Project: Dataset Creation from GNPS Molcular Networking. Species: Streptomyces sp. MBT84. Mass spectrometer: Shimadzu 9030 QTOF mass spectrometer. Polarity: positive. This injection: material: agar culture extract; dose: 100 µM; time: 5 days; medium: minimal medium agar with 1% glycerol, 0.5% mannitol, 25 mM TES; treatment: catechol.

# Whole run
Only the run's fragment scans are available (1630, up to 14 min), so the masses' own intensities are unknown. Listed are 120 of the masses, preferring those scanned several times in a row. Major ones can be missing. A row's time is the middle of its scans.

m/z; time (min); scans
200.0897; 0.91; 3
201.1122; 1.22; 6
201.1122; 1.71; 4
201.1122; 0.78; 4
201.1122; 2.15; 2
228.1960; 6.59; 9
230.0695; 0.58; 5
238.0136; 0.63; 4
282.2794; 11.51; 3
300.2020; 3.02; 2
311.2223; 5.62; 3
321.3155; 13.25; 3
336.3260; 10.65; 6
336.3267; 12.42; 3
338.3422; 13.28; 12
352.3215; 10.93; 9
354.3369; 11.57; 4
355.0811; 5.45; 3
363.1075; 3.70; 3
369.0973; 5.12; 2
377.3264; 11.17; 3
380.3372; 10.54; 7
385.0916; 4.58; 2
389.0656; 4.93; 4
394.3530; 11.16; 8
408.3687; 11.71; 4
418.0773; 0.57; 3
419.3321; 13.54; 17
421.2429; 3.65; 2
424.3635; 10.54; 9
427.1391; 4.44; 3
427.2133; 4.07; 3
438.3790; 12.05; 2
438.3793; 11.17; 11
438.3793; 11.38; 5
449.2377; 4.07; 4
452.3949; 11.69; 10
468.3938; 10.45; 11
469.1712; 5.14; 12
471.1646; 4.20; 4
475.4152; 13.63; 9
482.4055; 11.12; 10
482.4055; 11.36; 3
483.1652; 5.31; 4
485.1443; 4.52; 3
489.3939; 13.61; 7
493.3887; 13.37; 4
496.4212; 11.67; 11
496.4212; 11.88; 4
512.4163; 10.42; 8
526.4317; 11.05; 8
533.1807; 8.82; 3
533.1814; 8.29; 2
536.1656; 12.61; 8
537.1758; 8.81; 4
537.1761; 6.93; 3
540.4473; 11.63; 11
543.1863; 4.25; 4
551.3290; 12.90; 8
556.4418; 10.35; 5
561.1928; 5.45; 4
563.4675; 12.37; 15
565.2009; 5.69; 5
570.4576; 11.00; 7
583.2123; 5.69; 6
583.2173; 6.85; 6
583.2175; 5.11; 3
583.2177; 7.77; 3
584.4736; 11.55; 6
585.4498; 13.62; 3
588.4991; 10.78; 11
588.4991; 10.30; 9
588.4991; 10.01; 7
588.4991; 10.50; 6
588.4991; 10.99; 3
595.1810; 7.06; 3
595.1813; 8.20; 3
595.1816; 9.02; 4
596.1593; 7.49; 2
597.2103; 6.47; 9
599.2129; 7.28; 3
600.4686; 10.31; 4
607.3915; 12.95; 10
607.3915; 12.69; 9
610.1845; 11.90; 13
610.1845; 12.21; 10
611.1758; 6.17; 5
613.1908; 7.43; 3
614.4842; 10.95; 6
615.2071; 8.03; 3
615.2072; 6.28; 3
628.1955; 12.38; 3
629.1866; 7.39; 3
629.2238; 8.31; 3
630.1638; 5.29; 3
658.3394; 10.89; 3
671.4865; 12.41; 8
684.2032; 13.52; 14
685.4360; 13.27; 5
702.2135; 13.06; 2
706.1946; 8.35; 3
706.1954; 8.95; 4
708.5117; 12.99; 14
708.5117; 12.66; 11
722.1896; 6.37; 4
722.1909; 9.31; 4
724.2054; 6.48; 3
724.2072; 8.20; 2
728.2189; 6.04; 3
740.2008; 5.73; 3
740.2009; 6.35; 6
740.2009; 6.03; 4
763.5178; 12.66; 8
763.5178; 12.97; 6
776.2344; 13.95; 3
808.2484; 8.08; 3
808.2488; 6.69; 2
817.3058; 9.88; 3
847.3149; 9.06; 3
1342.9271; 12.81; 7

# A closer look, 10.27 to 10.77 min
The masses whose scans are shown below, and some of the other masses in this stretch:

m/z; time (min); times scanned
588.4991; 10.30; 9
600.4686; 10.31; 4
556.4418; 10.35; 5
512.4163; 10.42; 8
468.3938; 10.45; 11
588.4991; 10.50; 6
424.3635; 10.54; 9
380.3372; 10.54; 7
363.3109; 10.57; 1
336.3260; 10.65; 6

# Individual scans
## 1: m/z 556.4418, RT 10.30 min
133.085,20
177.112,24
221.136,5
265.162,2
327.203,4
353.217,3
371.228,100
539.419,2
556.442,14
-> Likely Octaethylene glycol monododecyl ether, CCCCCCCCCCCCOCCOCCOCCOCCOCCOCCOCCOCCO or a close isomer (C28H58O9, [M+NH4]+). Confidence 0.71. Class: Organooxygen compounds.
Peak assignments:
m/z 556.442 precursor
m/z 371.228 C16H35O9+
m/z 177.112 C8H17O4+
m/z 133.085 C6H13O3+

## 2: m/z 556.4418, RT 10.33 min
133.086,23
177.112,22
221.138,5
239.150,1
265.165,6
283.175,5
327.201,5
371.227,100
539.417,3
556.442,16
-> Likely Octaethylene glycol monododecyl ether, CCCCCCCCCCCCOCCOCCOCCOCCOCCOCCOCCOCCO or a close isomer (C28H58O9, [M+NH4]+). Confidence 0.71. Class: Organooxygen compounds.
Peak assignments:
m/z 556.442 precursor
m/z 371.227 C16H35O9+
m/z 327.201 C14H31O8+
m/z 283.175 C12H27O7+
m/z 265.165 C12H25O6+
m/z 221.138 C10H21O5+
m/z 177.112 C8H17O4+
m/z 133.086 C6H13O3+

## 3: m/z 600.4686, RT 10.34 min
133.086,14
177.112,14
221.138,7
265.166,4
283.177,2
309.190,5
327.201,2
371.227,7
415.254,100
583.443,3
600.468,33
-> Likely Polidocanol, CCCCCCCCCCCCOCCOCCOCCOCCOCCOCCOCCOCCOCCO or a close isomer (C30H62O10, [M+NH4]+). Confidence 0.85. Class: Organooxygen compounds.
Peak assignments:
m/z 600.468 precursor
m/z 415.254 C18H39O10+
m/z 371.227 C16H35O9+
m/z 309.190 C14H29O7+
m/z 221.138 C10H21O5+
m/z 177.112 C8H17O4+
m/z 133.086 C6H13O3+

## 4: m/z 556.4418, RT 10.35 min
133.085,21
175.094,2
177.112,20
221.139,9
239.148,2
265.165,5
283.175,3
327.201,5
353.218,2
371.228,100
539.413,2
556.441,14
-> Likely Octaethylene glycol monododecyl ether, CCCCCCCCCCCCOCCOCCOCCOCCOCCOCCOCCOCCO or a close isomer (C28H58O9, [M+NH4]+). Confidence 0.71.
Peak assignments:
m/z 556.441 precursor
m/z 371.228 C16H35O9+
m/z 327.201 C14H31O8+
m/z 265.165 C12H25O6+
m/z 221.139 C10H21O5+
m/z 177.112 C8H17O4+
m/z 133.085 C6H13O3+

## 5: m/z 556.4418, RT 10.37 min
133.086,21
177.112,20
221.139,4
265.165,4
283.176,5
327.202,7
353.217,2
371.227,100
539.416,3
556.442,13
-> Likely Octaethylene glycol monododecyl ether, CCCCCCCCCCCCOCCOCCOCCOCCOCCOCCOCCOCCO or a close isomer (C28H58O9, [M+NH4]+). Confidence 0.71. Class: Organooxygen compounds.
Peak assignments:
m/z 556.442 precursor
m/z 371.227 C16H35O9+
m/z 327.202 C14H31O8+
m/z 283.176 C12H27O7+
m/z 265.165 C12H25O6+
m/z 221.139 C10H21O5+
m/z 177.112 C8H17O4+
m/z 133.086 C6H13O3+

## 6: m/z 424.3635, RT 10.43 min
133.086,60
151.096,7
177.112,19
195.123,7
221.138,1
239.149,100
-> Likely Laureth-5, CCCCCCCCCCCCOCCOCCOCCOCCOCCO or a close isomer (C22H46O6, [M+NH4]+). Confidence 0.79. Class: Organooxygen compounds.
Peak assignments:
m/z 239.149 C10H23O6+
m/z 195.123 C8H19O5+
m/z 151.096 C6H15O4+
Chance of each structure for C22H46O6 [M+NH4]+:
Laureth-5, CCCCCCCCCCCCOCCOCCOCCOCCOCCO (44%)
CCCCCCCCCCC(C)OCCOCCOCCOCCOCCO (17%)
CCCCCCCCCC(CC)OCCOCCOCCOCCOCCO (4%)
CCCCCCCC(CCCC)OCCOCCOCCOCCOCCO (3%)
not listed (32%)

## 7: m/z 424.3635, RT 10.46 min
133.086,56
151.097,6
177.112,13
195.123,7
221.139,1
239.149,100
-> Likely Laureth-5, CCCCCCCCCCCCOCCOCCOCCOCCOCCO or a close isomer (C22H46O6, [M+NH4]+). Confidence 0.79.
Peak assignments:
m/z 239.149 C10H23O6+
m/z 195.123 C8H19O5+
m/z 151.097 C6H15O4+
Chance of each structure for C22H46O6 [M+NH4]+:
Laureth-5, CCCCCCCCCCCCOCCOCCOCCOCCOCCO (44%)
CCCCCCCCCCC(C)OCCOCCOCCOCCOCCO (17%)
CCCCCCCCCC(CC)OCCOCCOCCOCCOCCO (4%)
CCCCCCCC(CCCC)OCCOCCOCCOCCOCCO (3%)
not listed (32%)

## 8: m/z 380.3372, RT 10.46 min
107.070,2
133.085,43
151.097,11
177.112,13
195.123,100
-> Tentatively 3,6,9,12-Tetraoxatetracosan-1-ol, CCCCCCCCCCCCOCCOCCOCCOCCO or a related isomer (C20H42O5, [M+NH4]+). Confidence 0.57. Class: Organooxygen compounds.
Peak assignments:
m/z 195.123 C8H19O5+
m/z 151.097 C6H15O4+

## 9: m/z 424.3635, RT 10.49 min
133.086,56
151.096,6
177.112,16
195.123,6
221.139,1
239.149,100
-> Likely Laureth-5, CCCCCCCCCCCCOCCOCCOCCOCCOCCO or a close isomer (C22H46O6, [M+NH4]+). Confidence 0.79. Class: Organooxygen compounds.
Peak assignments:
m/z 239.149 C10H23O6+
m/z 195.123 C8H19O5+
m/z 151.096 C6H15O4+
Chance of each structure for C22H46O6 [M+NH4]+:
Laureth-5, CCCCCCCCCCCCOCCOCCOCCOCCOCCO (44%)
CCCCCCCCCCC(C)OCCOCCOCCOCCOCCO (17%)
CCCCCCCCCC(CC)OCCOCCOCCOCCOCCO (4%)
CCCCCCCC(CCCC)OCCOCCOCCOCCOCCO (3%)
not listed (32%)

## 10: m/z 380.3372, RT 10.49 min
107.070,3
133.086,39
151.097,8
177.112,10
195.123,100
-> Tentatively 3,6,9,12-Tetraoxatetracosan-1-ol, CCCCCCCCCCCCOCCOCCOCCOCCO or a related isomer (C20H42O5, [M+NH4]+). Confidence 0.57. Class: Organooxygen compounds.
Peak assignments:
m/z 195.123 C8H19O5+
m/z 151.097 C6H15O4+

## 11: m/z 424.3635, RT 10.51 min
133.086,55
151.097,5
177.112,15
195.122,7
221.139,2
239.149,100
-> Likely Laureth-5, CCCCCCCCCCCCOCCOCCOCCOCCOCCO or a close isomer (C22H46O6, [M+NH4]+). Confidence 0.79. Class: Organooxygen compounds.
Peak assignments:
m/z 239.149 C10H23O6+
m/z 195.122 C8H19O5+
m/z 151.097 C6H15O4+
Chance of each structure for C22H46O6 [M+NH4]+:
Laureth-5, CCCCCCCCCCCCOCCOCCOCCOCCOCCO (44%)
CCCCCCCCCCC(C)OCCOCCOCCOCCOCCO (17%)
CCCCCCCCCC(CC)OCCOCCOCCOCCOCCO (4%)
CCCCCCCC(CCCC)OCCOCCOCCOCCOCCO (3%)
not listed (32%)

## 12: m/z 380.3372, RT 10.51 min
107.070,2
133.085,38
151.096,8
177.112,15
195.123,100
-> Tentatively 3,6,9,12-Tetraoxatetracosan-1-ol, CCCCCCCCCCCCOCCOCCOCCOCCO or a related isomer (C20H42O5, [M+NH4]+). Confidence 0.56. Class: Organooxygen compounds.
Peak assignments:
m/z 195.123 C8H19O5+
m/z 151.096 C6H15O4+

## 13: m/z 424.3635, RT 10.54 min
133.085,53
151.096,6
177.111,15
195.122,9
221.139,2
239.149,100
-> Likely Laureth-5, CCCCCCCCCCCCOCCOCCOCCOCCOCCO or a close isomer (C22H46O6, [M+NH4]+). Confidence 0.79.
Peak assignments:
m/z 239.149 C10H23O6+
m/z 195.122 C8H19O5+
m/z 151.096 C6H15O4+
Chance of each structure for C22H46O6 [M+NH4]+:
Laureth-5, CCCCCCCCCCCCOCCOCCOCCOCCOCCO (44%)
CCCCCCCCCCC(C)OCCOCCOCCOCCOCCO (17%)
CCCCCCCCCC(CC)OCCOCCOCCOCCOCCO (4%)
CCCCCCCC(CCCC)OCCOCCOCCOCCOCCO (3%)
not listed (32%)

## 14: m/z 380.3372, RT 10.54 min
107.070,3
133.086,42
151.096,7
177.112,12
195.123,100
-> Tentatively 3,6,9,12-Tetraoxatetracosan-1-ol, CCCCCCCCCCCCOCCOCCOCCOCCO or a related isomer (C20H42O5, [M+NH4]+). Confidence 0.57. Class: Organooxygen compounds.
Peak assignments:
m/z 195.123 C8H19O5+
m/z 151.096 C6H15O4+

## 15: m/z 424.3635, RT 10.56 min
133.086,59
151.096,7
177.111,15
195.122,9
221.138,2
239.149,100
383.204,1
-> Likely Laureth-5, CCCCCCCCCCCCOCCOCCOCCOCCOCCO or a close isomer (C22H46O6, [M+NH4]+). Confidence 0.79. Class: Organooxygen compounds.
Peak assignments:
m/z 239.149 C10H23O6+
m/z 195.122 C8H19O5+
m/z 151.096 C6H15O4+
Chance of each structure for C22H46O6 [M+NH4]+:
Laureth-5, CCCCCCCCCCCCOCCOCCOCCOCCOCCO (44%)
CCCCCCCCCCC(C)OCCOCCOCCOCCOCCO (17%)
CCCCCCCCCC(CC)OCCOCCOCCOCCOCCO (4%)
CCCCCCCC(CCCC)OCCOCCOCCOCCOCCO (3%)
not listed (32%)

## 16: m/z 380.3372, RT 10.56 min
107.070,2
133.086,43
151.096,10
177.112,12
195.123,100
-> Tentatively 3,6,9,12-Tetraoxatetracosan-1-ol, CCCCCCCCCCCCOCCOCCOCCOCCO or a related isomer (C20H42O5, [M+NH4]+). Confidence 0.57.
Peak assignments:
m/z 195.123 C8H19O5+
m/z 151.096 C6H15O4+

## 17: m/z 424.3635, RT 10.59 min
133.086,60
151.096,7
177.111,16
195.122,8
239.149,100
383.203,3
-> Likely Laureth-5, CCCCCCCCCCCCOCCOCCOCCOCCOCCO or a close isomer (C22H46O6, [M+NH4]+). Confidence 0.79. Class: Organooxygen compounds.
Peak assignments:
m/z 239.149 C10H23O6+
m/z 195.122 C8H19O5+
m/z 151.096 C6H15O4+
Chance of each structure for C22H46O6 [M+NH4]+:
Laureth-5, CCCCCCCCCCCCOCCOCCOCCOCCOCCO (44%)
CCCCCCCCCCC(C)OCCOCCOCCOCCOCCO (17%)
CCCCCCCCCC(CC)OCCOCCOCCOCCOCCO (4%)
CCCCCCCC(CCCC)OCCOCCOCCOCCOCCO (3%)
not listed (32%)

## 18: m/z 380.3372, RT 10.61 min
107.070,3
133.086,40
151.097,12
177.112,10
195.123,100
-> Tentatively 3,6,9,12-Tetraoxatetracosan-1-ol, CCCCCCCCCCCCOCCOCCOCCOCCO or a related isomer (C20H42O5, [M+NH4]+). Confidence 0.57. Class: Organooxygen compounds.
Peak assignments:
m/z 195.123 C8H19O5+
m/z 151.097 C6H15O4+

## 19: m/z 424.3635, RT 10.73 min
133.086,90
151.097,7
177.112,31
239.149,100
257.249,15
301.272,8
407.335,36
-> Likely Laureth-5, CCCCCCCCCCCCOCCOCCOCCOCCOCCO or a close isomer (C22H46O6, [M+NH4]+). Confidence 0.79. Class: Organooxygen compounds.
Peak assignments:
m/z 407.335 C22H47O6+
m/z 239.149 C10H23O6+
m/z 151.097 C6H15O4+

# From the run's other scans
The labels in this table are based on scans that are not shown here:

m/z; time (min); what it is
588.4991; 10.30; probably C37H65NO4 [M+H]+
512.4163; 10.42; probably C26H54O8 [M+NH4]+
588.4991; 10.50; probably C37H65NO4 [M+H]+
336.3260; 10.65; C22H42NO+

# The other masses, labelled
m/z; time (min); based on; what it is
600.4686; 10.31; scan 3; likely Polidocanol or an isomer, C30H62O10 [M+NH4]+, usually a lab contaminant
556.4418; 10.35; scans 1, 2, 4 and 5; likely Octaethylene glycol monododecyl ether or an isomer, C28H58O9 [M+NH4]+, usually a lab contaminant
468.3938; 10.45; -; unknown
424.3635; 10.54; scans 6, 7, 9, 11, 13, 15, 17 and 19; likely Laureth-5 or an isomer, C22H46O6 [M+NH4]+, usually a lab contaminant
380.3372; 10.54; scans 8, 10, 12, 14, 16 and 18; tentatively 3,6,9,12-Tetraoxatetracosan-1-ol or an isomer, C20H42O5 [M+NH4]+, usually a lab contaminant
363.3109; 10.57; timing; probably [M+H]+ of the molecule that gives 380.3372 (tentatively 3,6,9,12-Tetraoxatetracosan-1-ol or an isomer), usually a lab contaminant

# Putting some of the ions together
- At 10.54 min, 2 masses probably come from one molecule, tentatively 3,6,9,12-Tetraoxatetracosan-1-ol or an isomer (C20H42O5), usually a lab contaminant: 380.3372 [M+NH4]+ and 363.3109 [M+H]+.